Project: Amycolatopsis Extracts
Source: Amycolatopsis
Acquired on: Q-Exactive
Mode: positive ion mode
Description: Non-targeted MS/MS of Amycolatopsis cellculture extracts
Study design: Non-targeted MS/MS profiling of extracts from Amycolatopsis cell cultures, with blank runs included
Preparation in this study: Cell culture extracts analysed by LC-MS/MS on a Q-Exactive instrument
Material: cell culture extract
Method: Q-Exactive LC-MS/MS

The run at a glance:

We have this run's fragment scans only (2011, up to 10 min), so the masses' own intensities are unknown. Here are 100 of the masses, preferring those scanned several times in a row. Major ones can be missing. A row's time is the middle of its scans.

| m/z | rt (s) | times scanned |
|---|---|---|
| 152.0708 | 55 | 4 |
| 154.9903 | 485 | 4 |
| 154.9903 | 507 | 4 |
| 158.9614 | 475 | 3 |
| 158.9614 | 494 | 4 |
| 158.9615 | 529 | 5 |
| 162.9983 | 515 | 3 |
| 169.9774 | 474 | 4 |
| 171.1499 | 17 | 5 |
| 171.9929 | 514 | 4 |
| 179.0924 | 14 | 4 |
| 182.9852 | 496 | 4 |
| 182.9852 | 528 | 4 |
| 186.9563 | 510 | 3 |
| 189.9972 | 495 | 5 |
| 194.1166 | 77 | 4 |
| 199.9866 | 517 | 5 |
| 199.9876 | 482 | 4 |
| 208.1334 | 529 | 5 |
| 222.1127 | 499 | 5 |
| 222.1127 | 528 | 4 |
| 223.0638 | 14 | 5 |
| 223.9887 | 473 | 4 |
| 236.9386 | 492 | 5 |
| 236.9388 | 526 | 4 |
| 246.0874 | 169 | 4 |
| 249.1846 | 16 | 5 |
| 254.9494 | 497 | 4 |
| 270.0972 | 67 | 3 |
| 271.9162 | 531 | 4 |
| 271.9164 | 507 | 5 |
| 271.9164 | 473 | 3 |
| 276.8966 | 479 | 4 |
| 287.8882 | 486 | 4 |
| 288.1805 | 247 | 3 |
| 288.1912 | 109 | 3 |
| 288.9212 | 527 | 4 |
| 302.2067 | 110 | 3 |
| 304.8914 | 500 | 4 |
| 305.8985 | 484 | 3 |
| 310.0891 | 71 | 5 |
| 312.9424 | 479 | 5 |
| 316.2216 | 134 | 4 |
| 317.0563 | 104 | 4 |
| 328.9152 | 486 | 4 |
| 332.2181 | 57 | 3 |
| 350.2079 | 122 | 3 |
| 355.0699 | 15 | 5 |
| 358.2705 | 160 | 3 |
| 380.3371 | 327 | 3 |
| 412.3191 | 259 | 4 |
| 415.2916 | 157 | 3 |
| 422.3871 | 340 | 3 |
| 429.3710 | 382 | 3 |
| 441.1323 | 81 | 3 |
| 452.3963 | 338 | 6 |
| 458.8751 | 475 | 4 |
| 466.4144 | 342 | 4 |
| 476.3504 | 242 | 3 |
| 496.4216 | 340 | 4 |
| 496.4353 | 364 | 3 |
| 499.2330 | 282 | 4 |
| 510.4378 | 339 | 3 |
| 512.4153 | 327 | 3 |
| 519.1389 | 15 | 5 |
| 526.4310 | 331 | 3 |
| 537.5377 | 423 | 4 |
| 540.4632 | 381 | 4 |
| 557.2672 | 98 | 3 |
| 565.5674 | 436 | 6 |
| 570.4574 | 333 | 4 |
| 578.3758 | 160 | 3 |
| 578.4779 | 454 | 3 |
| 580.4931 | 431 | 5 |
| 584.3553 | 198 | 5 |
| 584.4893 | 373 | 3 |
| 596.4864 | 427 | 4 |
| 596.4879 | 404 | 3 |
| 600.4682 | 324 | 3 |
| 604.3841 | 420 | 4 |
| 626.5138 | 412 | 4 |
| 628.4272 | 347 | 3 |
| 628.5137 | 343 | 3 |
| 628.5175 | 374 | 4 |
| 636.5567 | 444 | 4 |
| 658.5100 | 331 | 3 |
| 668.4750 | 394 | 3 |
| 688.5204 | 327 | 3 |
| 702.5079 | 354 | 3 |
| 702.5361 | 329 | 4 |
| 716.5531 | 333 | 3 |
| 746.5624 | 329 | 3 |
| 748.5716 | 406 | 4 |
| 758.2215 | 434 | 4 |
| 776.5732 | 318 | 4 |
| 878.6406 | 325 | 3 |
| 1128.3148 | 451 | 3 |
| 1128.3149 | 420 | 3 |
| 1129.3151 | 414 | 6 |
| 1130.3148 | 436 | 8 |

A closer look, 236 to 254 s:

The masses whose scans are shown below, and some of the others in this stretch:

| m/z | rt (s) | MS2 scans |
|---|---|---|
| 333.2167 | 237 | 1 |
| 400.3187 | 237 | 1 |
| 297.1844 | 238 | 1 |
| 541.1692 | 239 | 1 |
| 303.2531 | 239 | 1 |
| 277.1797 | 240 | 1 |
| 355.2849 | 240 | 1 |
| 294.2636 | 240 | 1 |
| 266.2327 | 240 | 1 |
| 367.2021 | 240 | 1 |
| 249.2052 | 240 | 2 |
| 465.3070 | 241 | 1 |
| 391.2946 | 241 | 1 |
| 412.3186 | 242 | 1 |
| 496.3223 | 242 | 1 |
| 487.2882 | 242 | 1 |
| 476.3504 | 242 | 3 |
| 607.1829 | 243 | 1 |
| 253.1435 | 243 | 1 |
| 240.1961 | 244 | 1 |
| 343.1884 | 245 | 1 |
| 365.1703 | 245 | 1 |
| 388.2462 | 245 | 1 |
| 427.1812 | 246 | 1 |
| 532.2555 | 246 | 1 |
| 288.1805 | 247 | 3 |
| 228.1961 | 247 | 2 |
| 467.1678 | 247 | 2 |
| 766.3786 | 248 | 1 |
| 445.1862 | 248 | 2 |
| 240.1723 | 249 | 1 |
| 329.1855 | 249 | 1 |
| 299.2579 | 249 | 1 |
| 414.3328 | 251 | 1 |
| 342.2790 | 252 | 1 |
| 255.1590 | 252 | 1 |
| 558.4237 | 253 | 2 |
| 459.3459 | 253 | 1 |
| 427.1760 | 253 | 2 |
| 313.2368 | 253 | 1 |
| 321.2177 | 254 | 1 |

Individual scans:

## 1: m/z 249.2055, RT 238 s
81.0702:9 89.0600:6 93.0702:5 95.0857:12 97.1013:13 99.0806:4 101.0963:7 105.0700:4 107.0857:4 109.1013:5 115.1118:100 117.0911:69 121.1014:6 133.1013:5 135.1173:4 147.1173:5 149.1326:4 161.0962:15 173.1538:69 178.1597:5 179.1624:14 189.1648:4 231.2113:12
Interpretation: Ion C13H29O4+, likely [M+H]+ of C13H28O4; structure open.
Peak formulas, by exact mass: m/z 81.0702 C6H9+; m/z 89.0600 C4H9O2+; m/z 93.0702 C7H9+; m/z 95.0857 C7H11+; m/z 97.1013 C7H13+; m/z 99.0806 C6H11O+; m/z 101.0963 C6H13O+; m/z 109.1013 C8H13+; m/z 115.1118 C7H15O+; m/z 117.0911 C6H13O2+; m/z 121.1014 C9H13+; m/z 133.1013 C10H13+; m/z 135.1173 C10H15+; m/z 147.1173 C11H15+; m/z 149.1326 C11H17+; m/z 173.1538 C10H21O2+ loss of C3H8O2

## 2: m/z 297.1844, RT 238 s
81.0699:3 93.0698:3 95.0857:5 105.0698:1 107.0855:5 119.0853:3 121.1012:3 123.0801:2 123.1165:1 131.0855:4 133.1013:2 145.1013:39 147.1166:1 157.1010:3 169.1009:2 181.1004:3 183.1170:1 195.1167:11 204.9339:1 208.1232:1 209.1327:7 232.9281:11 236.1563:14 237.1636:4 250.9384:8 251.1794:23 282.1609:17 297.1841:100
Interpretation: Ion formula C20H25O2+; adduct and structure open.
Peak formulas, by exact mass: m/z 81.0699 C6H9+; m/z 93.0698 C7H9+; m/z 95.0857 C7H11+; m/z 107.0855 C8H11+; m/z 119.0853 C9H11+; m/z 121.1012 C9H13+; m/z 123.0801 C8H11O+; m/z 131.0855 C10H11+; m/z 133.1013 C10H13+; m/z 145.1013 C11H13+; m/z 157.1010 C12H13+; m/z 169.1009 C13H13+; m/z 181.1004 C14H13+; m/z 195.1167 C15H15+; m/z 209.1327 C16H17+ loss of C4H8O2; m/z 236.1563 C18H20+•; m/z 237.1636 C18H21+ loss of C2H4O2; m/z 251.1794 C19H23+ loss of CH2O2; m/z 282.1609 C19H22O2+•; m/z 297.1841 C20H25O2+ precursor

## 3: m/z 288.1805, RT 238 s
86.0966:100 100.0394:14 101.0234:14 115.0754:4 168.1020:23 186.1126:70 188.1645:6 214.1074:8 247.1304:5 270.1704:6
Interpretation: Ion C14H26NO5+, likely [M+H]+ of C14H25NO5; structure open.
Peak formulas, by exact mass: m/z 86.0966 C5H12N+; m/z 100.0394 C4H6NO2+; m/z 101.0234 C4H5O3+; m/z 115.0754 C6H11O2+; m/z 168.1020 C9H14NO2+; m/z 186.1126 C9H16NO3+; m/z 188.1645 C10H22NO2+; m/z 214.1074 C10H16NO4+ loss of C4H10O; m/z 270.1704 C14H24NO4+ loss of H2O

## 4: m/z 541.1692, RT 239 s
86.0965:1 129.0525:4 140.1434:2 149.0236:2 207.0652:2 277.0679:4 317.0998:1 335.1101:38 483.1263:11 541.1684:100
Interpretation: Ion C26H30NaO11+, likely [M+Na]+ of C26H30O11; structure open.
Peak formulas, by exact mass: m/z 129.0525 C4H10NaO3+; m/z 149.0236 C8H5O3+; m/z 207.0652 C11H11O4+; m/z 277.0679 C12H14NaO6+; m/z 335.1101 C15H20NaO7+; m/z 541.1684 C26H30NaO11+ precursor

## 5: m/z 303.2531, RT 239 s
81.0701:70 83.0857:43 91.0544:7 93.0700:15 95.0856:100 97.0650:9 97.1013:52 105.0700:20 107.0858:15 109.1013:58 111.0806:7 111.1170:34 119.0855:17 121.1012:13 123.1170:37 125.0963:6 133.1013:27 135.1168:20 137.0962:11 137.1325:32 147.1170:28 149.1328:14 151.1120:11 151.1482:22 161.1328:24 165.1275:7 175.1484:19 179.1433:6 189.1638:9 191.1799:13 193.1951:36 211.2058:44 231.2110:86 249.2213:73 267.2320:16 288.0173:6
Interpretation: Ion C17H35O4+, likely [M+H]+ of C17H34O4; structure open. Likely class: Fatty Acyls.
Peak formulas, by exact mass: m/z 81.0701 C6H9+; m/z 83.0857 C6H11+; m/z 91.0544 C7H7+; m/z 93.0700 C7H9+; m/z 95.0856 C7H11+; m/z 97.0650 C6H9O+; m/z 97.1013 C7H13+; m/z 105.0700 C8H9+; m/z 107.0858 C8H11+; m/z 109.1013 C8H13+; m/z 111.0806 C7H11O+; m/z 111.1170 C8H15+; m/z 119.0855 C9H11+; m/z 121.1012 C9H13+; m/z 123.1170 C9H15+; m/z 125.0963 C8H13O+; m/z 133.1013 C10H13+; m/z 135.1168 C10H15+; m/z 137.0962 C9H13O+; m/z 137.1325 C10H17+; m/z 147.1170 C11H15+; m/z 149.1328 C11H17+; m/z 151.1120 C10H15O+; m/z 151.1482 C11H19+; m/z 161.1328 C12H17+; m/z 165.1275 C11H17O+; m/z 189.1638 C14H21+; m/z 191.1799 C14H23+; m/z 193.1951 C14H25+; m/z 211.2058 C14H27O+ loss of C3H8O3; m/z 231.2110 C17H27+; m/z 249.2213 C17H29O+ loss of 3 H2O; m/z 267.2320 C17H31O2+ loss of 2 H2O

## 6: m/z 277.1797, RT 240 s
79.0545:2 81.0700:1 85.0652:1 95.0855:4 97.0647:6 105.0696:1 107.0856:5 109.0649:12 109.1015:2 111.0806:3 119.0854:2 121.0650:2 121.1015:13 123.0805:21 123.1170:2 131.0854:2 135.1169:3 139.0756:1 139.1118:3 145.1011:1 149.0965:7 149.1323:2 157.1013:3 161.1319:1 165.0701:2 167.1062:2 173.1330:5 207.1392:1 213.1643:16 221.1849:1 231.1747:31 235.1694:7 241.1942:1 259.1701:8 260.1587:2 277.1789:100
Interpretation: Ion C17H25O3+, likely [M+H]+ of C17H24O3; structure open.
Structure candidates for C17H24O3 [M+H]+, most likely first: 13-Keto-8(14)-Podocarpen-18-oic acid, CC1(C(=O)O)CCCC2(C)C3CCC(=O)C=C3CCC12 57%; CC1(C(=O)O)CCC2C(CCC3=CC(=O)CCC32C)C1 4%; CC(C)=C1CC(C)(C(=O)O)C23CCCC12CC(=O)CC3 3%; none of these 36%
Peak formulas, by exact mass: m/z 79.0545 C6H7+; m/z 81.0700 C6H9+; m/z 85.0652 C5H9O+; m/z 95.0855 C7H11+; m/z 97.0647 C6H9O+; m/z 105.0696 C8H9+; m/z 107.0856 C8H11+; m/z 109.0649 C7H9O+; m/z 109.1015 C8H13+; m/z 111.0806 C7H11O+; m/z 119.0854 C9H11+; m/z 121.0650 C8H9O+; m/z 121.1015 C9H13+; m/z 123.0805 C8H11O+; m/z 123.1170 C9H15+; m/z 131.0854 C10H11+; m/z 135.1169 C10H15+; m/z 139.0756 C8H11O2+; m/z 139.1118 C9H15O+; m/z 145.1011 C11H13+; m/z 149.0965 C10H13O+; m/z 149.1323 C11H17+; m/z 157.1013 C12H13+; m/z 167.1062 C10H15O2+; m/z 173.1330 C13H17+; m/z 213.1643 C16H21+ loss of CH2O2 + H2O; m/z 231.1747 C16H23O+ loss of CH2O2; m/z 235.1694 C15H23O2+ loss of C2H2O; m/z 259.1701 C17H23O2+ loss of H2O; m/z 277.1789 C17H25O3+ precursor

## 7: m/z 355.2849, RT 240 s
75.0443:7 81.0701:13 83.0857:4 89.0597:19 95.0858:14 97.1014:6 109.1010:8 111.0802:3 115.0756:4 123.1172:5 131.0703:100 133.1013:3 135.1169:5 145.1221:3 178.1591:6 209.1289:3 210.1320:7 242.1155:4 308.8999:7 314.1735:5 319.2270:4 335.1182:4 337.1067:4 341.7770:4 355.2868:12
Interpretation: Best ion formula, uncertain: C21H39O4+.
Peak formulas, by exact mass: m/z 75.0443 C3H7O2+; m/z 81.0701 C6H9+; m/z 95.0858 C7H11+; m/z 97.1014 C7H13+; m/z 109.1010 C8H13+; m/z 115.0756 C6H11O2+; m/z 123.1172 C9H15+; m/z 131.0703 C6H11O3+; m/z 135.1169 C10H15+; m/z 355.2868 C21H39O4+ precursor

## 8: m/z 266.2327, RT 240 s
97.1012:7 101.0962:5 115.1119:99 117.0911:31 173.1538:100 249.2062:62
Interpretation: Appears at about the same time as scan 1, and the two masses fit one molecule, C13H28O4, as [M+H]+ there and [M+NH4]+ here. [M+NH4]+ of C13H28O4, probably Tri(propylene glycol) butyl ether, CCCCOCC(C)OCC(C)OCC(C)O.
Structure candidates for C13H28O4 [M+NH4]+, most likely first: Tri(propylene glycol) butyl ether, CCCCOCC(C)OCC(C)OCC(C)O 71%; 3-[3-(3-butoxypropoxy)propoxy]propan-1-ol, CCCCOCCCOCCCOCCCO 8%; none of these 21%
Peak formulas, by exact mass: m/z 97.1012 C7H13+; m/z 101.0962 C6H13O+; m/z 115.1119 C7H15O+ (piece *C(C)COCCCC); m/z 117.0911 C6H13O2+ (piece *CC(C)OCC(C)O); m/z 173.1538 C10H21O2+ (piece *C(C)COC(C)COCCCC); m/z 249.2062 C13H29O4+ loss of NH3

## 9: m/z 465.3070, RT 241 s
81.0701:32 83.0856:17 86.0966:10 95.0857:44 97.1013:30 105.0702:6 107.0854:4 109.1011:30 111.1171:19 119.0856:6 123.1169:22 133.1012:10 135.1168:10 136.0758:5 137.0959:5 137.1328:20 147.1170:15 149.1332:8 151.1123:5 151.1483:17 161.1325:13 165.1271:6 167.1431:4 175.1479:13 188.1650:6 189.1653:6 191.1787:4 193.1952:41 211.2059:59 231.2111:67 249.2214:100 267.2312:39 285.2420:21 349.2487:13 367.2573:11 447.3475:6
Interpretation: Tentatively the lipid MGMG 14:0 (C23H44O9, [M+H]+). Another ion of the same compound would help confirm this.
Peak formulas, by exact mass: m/z 81.0701 C6H9+; m/z 83.0856 C6H11+; m/z 95.0857 C7H11+; m/z 97.1013 C7H13+; m/z 105.0702 C8H9+; m/z 107.0854 C8H11+; m/z 109.1011 C8H13+; m/z 111.1171 C8H15+; m/z 119.0856 C9H11+; m/z 123.1169 C9H15+; m/z 133.1012 C10H13+; m/z 135.1168 C10H15+; m/z 137.0959 C9H13O+; m/z 137.1328 C10H17+; m/z 147.1170 C11H15+; m/z 149.1332 C11H17+; m/z 151.1123 C10H15O+; m/z 151.1483 C11H19+; m/z 161.1325 C12H17+; m/z 165.1271 C11H17O+; m/z 167.1431 C11H19O+; m/z 175.1479 C13H19+; m/z 191.1787 C14H23+; m/z 193.1952 C14H25+; m/z 211.2059 C14H27O+; m/z 231.2111 C17H27+; m/z 249.2214 C17H29O+; m/z 267.2312 C17H31O2+; m/z 285.2420 C17H33O3+

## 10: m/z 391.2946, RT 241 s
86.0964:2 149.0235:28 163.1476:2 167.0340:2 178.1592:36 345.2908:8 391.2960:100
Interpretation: Ion C23H39N2O3+, likely [M+H]+ of C23H38N2O3; structure open.
Peak formulas, by exact mass: m/z 86.0964 C5H12N+; m/z 149.0235 C8H5O3+; m/z 163.1476 C12H19+; m/z 178.1592 C12H20N+; m/z 345.2908 C22H37N2O+ loss of CH2O2; m/z 391.2960 C23H39N2O3+ precursor

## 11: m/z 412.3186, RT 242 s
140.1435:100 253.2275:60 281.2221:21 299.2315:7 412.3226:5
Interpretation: Ion formula C22H42N3O4+; adduct and structure open.
Peak formulas, by exact mass: m/z 140.1435 C9H18N+; m/z 253.2275 C15H29N2O+; m/z 281.2221 C16H29N2O2+; m/z 299.2315 C16H31N2O3+

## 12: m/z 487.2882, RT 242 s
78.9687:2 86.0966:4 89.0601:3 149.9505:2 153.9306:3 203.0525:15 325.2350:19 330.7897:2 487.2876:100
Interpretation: Appears at about the same time as scan 9, and together they fit one molecule, C23H44O9, as [M+H]+ there and [M+Na]+ here. Without that clue: Losses from the precursor: C6H10O5 to 325.2350. Low-mass fragments fit 89.0601 C4H9O2+, 86.0966 C5H12N+. Possible markers: 86.0966 (leucine or isoleucine immonium).

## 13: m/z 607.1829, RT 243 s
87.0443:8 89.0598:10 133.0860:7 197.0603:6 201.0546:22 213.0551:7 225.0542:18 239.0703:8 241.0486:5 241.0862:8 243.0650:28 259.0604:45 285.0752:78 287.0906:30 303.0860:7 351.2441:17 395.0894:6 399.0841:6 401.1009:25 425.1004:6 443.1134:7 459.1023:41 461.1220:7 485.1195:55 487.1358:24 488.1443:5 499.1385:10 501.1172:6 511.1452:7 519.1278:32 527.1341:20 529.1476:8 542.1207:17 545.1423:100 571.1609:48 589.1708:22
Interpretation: Ion C32H31O12+, likely [M+H]+ of C32H30O12; structure open.
Peak formulas, by exact mass: m/z 87.0443 C4H7O2+; m/z 89.0598 C4H9O2+; m/z 133.0860 C6H13O3+; m/z 197.0603 C13H9O2+; m/z 201.0546 C12H9O3+; m/z 213.0551 C13H9O3+; m/z 225.0542 C14H9O3+; m/z 239.0703 C15H11O3+; m/z 241.0486 C14H9O4+; m/z 241.0862 C15H13O3+; m/z 243.0650 C14H11O4+; m/z 259.0604 C14H11O5+; m/z 285.0752 C16H13O5+; m/z 287.0906 C16H15O5+; m/z 303.0860 C16H15O6+; m/z 401.1009 C24H17O6+; m/z 425.1004 C26H17O6+; m/z 443.1134 C26H19O7+; m/z 461.1220 C26H21O8+; m/z 499.1385 C29H23O8+; m/z 501.1172 C28H21O9+; m/z 519.1278 C28H23O10+ loss of C4H8O2; m/z 527.1341 C30H23O9+; m/z 529.1476 C30H25O9+ loss of C2H6O3; m/z 542.1207 C30H22O10+•; m/z 545.1423 C30H25O10+ loss of C2H6O2; m/z 571.1609 C32H27O10+ loss of 2 H2O; m/z 589.1708 C32H29O11+ loss of H2O

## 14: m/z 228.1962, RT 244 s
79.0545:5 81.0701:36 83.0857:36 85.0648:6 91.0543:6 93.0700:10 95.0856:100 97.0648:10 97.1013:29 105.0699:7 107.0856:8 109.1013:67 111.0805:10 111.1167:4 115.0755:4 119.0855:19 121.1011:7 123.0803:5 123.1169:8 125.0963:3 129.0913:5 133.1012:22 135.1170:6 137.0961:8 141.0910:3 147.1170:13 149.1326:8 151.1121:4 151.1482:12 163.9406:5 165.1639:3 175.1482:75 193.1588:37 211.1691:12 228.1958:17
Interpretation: Ion formula C13H26NO2+; adduct and structure open.
Peak formulas, by exact mass: m/z 79.0545 C6H7+; m/z 81.0701 C6H9+; m/z 83.0857 C6H11+; m/z 85.0648 C5H9O+; m/z 91.0543 C7H7+; m/z 93.0700 C7H9+; m/z 95.0856 C7H11+; m/z 97.0648 C6H9O+; m/z 97.1013 C7H13+; m/z 105.0699 C8H9+; m/z 107.0856 C8H11+; m/z 109.1013 C8H13+; m/z 111.0805 C7H11O+; m/z 119.0855 C9H11+; m/z 121.1011 C9H13+; m/z 123.0803 C8H11O+; m/z 123.1169 C9H15+; m/z 129.0913 C7H13O2+ loss of C6H13N; m/z 133.1012 C10H13+; m/z 135.1170 C10H15+; m/z 147.1170 C11H15+; m/z 149.1326 C11H17+; m/z 151.1482 C11H19+ loss of C2H7NO2; m/z 175.1482 C13H19+ loss of 2 H2O + NH3; m/z 193.1588 C13H21O+ loss of H2O + NH3; m/z 211.1691 C13H23O2+ loss of NH3; m/z 228.1958 C13H26NO2+ precursor

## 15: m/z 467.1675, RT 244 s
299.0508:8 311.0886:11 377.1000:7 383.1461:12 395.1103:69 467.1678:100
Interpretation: Ion C24H28NaO8+, likely [M+Na]+ of C24H28O8; structure open.
Peak formulas, by exact mass: m/z 311.0886 C16H16NaO5+; m/z 377.1000 C20H18NaO6+ loss of C4H10O2; m/z 383.1461 C20H24NaO6+ loss of C4H4O2; m/z 395.1103 C20H20NaO7+ loss of C4H8O; m/z 467.1678 C24H28NaO8+ precursor

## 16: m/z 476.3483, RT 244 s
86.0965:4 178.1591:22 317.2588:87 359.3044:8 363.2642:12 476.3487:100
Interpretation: Ranked ion formulas (unconfirmed): C27H46N3O4+ 0.47.

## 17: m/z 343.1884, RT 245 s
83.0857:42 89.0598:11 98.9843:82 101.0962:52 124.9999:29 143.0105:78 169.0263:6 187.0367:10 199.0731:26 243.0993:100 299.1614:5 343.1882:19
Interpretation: Ion C14H32O7P+, likely [M+H]+ of C14H31O7P; structure open.
Structure candidates for C14H31O7P [M+H]+, most likely first: bis(2-butoxyethyl) 2-hydroxyethyl phosphate, CCCCOCCOP(=O)(OCCO)OCCOCCCC 59%; CCCCOCCOCCOP(=O)(O)OCCOCCCC (in silico) 5%; none of these 36%
Peak formulas, by exact mass: m/z 83.0857 C6H11+; m/z 89.0598 C4H9O2+; m/z 98.9843 H4O4P+; m/z 101.0962 C6H13O+; m/z 124.9999 C2H6O4P+; m/z 143.0105 C2H8O5P+; m/z 169.0263 C4H10O5P+; m/z 187.0367 C4H12O6P+; m/z 199.0731 C6H16O5P+; m/z 243.0993 C8H20O6P+; m/z 299.1614 C12H28O6P+ loss of C2H4O; m/z 343.1882 C14H32O7P+ precursor

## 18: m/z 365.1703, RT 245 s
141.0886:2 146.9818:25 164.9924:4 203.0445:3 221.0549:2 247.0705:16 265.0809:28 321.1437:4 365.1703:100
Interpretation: Appears at about the same time as scan 17, and together they fit one molecule, C14H31O7P, as [M+H]+ there and [M+Na]+ here. [M+Na]+ of C14H31O7P, probably bis(2-butoxyethyl) 2-hydroxyethyl phosphate, CCCCOCCOP(=O)(OCCO)OCCOCCCC.
Structure candidates for C14H31O7P [M+Na]+, most likely first: bis(2-butoxyethyl) 2-hydroxyethyl phosphate, CCCCOCCOP(=O)(OCCO)OCCOCCCC 74%; none of these 26%
Peak formulas, by exact mass: m/z 141.0886 C6H14NaO2+; m/z 146.9818 C2H5NaO4P+; m/z 164.9924 C2H7NaO5P+; m/z 203.0445 C6H13NaO4P+; m/z 221.0549 C6H15NaO5P+; m/z 247.0705 C8H17NaO5P+; m/z 265.0809 C8H19NaO6P+; m/z 321.1437 C12H27NaO6P+ loss of C2H4O; m/z 365.1703 C14H31NaO7P+ precursor

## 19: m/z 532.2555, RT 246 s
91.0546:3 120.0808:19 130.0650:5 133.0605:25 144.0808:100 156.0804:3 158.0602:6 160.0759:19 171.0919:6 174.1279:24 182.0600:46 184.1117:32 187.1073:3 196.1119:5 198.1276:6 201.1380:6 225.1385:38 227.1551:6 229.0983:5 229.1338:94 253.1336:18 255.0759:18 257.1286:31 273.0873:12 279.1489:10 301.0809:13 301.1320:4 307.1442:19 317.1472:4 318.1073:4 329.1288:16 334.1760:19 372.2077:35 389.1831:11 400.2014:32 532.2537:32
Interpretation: Best ion formula, uncertain: C29H34N5O5+.
Peak formulas, by exact mass: m/z 120.0808 C8H10N+; m/z 130.0650 C9H8N+; m/z 133.0605 C4H9N2O3+; m/z 144.0808 C10H10N+; m/z 158.0602 C10H8NO+; m/z 160.0759 C10H10NO+; m/z 171.0919 C11H11N2+; m/z 174.1279 C12H16N+; m/z 182.0600 C12H8NO+; m/z 184.1117 C13H14N+; m/z 196.1119 C14H14N+; m/z 198.1276 C14H16N+; m/z 201.1380 C13H17N2+; m/z 225.1385 C15H17N2+; m/z 227.1551 C15H19N2+; m/z 229.0983 C13H13N2O2+; m/z 229.1338 C14H17N2O+; m/z 253.1336 C16H17N2O+; m/z 255.0759 C14H11N2O3+; m/z 257.1286 C15H17N2O2+; m/z 273.0873 C14H13N2O4+; m/z 279.1489 C18H19N2O+; m/z 307.1442 C19H19N2O2+; m/z 318.1073 C15H16N3O5+; m/z 329.1288 C21H17N2O2+; m/z 334.1760 C17H24N3O4+; m/z 372.2077 C24H26N3O+; m/z 389.1831 C19H25N4O5+; m/z 400.2014 C25H26N3O2+; m/z 532.2537 C29H34N5O5+ precursor

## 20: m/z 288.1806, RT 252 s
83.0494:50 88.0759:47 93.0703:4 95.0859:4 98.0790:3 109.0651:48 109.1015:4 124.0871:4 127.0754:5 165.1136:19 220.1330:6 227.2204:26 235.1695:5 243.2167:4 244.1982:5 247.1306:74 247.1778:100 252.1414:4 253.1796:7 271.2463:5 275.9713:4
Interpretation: Best ion formula, uncertain: C14H26NO5+.
Peak formulas, by exact mass: m/z 83.0494 C5H7O+; m/z 88.0759 C4H10NO+; m/z 93.0703 C7H9+; m/z 95.0859 C7H11+; m/z 109.0651 C7H9O+; m/z 109.1015 C8H13+; m/z 127.0754 C7H11O2+; m/z 220.1330 C13H18NO2+

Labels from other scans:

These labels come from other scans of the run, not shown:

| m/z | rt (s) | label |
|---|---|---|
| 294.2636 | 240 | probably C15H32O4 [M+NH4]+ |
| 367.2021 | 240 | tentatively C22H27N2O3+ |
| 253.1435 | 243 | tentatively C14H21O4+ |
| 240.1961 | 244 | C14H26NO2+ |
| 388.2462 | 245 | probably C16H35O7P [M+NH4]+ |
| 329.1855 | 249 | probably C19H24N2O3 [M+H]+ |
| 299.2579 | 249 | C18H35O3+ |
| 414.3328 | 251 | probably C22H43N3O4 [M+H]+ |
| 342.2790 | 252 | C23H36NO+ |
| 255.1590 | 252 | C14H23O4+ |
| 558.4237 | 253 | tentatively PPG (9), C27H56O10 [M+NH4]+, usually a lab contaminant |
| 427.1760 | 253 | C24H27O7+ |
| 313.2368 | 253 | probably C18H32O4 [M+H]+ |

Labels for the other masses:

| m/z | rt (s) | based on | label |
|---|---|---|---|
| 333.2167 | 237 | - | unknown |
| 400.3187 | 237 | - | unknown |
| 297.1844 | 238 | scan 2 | C20H25O2+ |
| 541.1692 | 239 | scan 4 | probably C26H30O11 [M+Na]+ |
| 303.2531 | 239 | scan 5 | probably C17H34O4 [M+H]+ |
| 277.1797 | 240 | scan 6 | probably C17H24O3 [M+H]+ |
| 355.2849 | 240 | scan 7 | tentatively C21H39O4+ |
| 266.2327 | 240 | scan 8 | likely Tri(propylene glycol) butyl ether, C13H28O4 [M+NH4]+, usually a lab contaminant |
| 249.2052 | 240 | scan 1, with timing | probably [M+H]+ of the molecule that gives 266.2327 (likely Tri(propylene glycol) butyl ether), usually a lab contaminant |
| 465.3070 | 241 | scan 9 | tentatively MGMG 14:0, C23H44O9 [M+H]+ |
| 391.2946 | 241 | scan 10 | probably C23H38N2O3 [M+H]+ |
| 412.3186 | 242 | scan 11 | C22H42N3O4+ |
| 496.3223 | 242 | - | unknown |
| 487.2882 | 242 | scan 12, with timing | probably [M+Na]+ of the molecule that gives 465.3070 (tentatively MGMG 14:0) |
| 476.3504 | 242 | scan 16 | unknown |
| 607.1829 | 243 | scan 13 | probably C32H30O12 [M+H]+ |
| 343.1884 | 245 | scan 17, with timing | probably [M+H]+ of the molecule that gives 365.1703 (likely bis(2-butoxyethyl) 2-hydroxyethyl phosphate), usually a lab contaminant |
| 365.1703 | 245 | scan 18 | likely bis(2-butoxyethyl) 2-hydroxyethyl phosphate, C14H31O7P [M+Na]+, usually a lab contaminant |
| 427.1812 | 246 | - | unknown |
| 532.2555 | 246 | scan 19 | tentatively C29H34N5O5+ |
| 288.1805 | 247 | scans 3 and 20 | probably C14H25NO5 [M+H]+ |
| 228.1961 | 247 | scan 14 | C13H26NO2+ |
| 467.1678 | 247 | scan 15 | probably C24H28O8 [M+Na]+ |
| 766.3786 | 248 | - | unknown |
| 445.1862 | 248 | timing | probably [M+H]+ of the molecule that gives 467.1678 (C24H28O8) |
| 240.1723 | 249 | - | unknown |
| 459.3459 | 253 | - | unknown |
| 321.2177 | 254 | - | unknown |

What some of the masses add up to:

- At 240 s, 2 masses probably come from one molecule, likely Tri(propylene glycol) butyl ether (C13H28O4), usually a lab contaminant: 266.2327 [M+NH4]+ and 249.2052 [M+H]+.
- At 241 s, 2 masses probably come from one molecule, tentatively MGMG 14:0 (C23H44O9): 465.3070 [M+H]+ and 487.2882 [M+Na]+.
- At 245 s, 2 masses probably come from one molecule, likely bis(2-butoxyethyl) 2-hydroxyethyl phosphate (C14H31O7P), usually a lab contaminant: 365.1703 [M+Na]+ and 343.1884 [M+H]+.
- At 247 s, 2 masses probably come from one molecule, C24H28O8: 467.1678 [M+Na]+ and 445.1862 [M+H]+.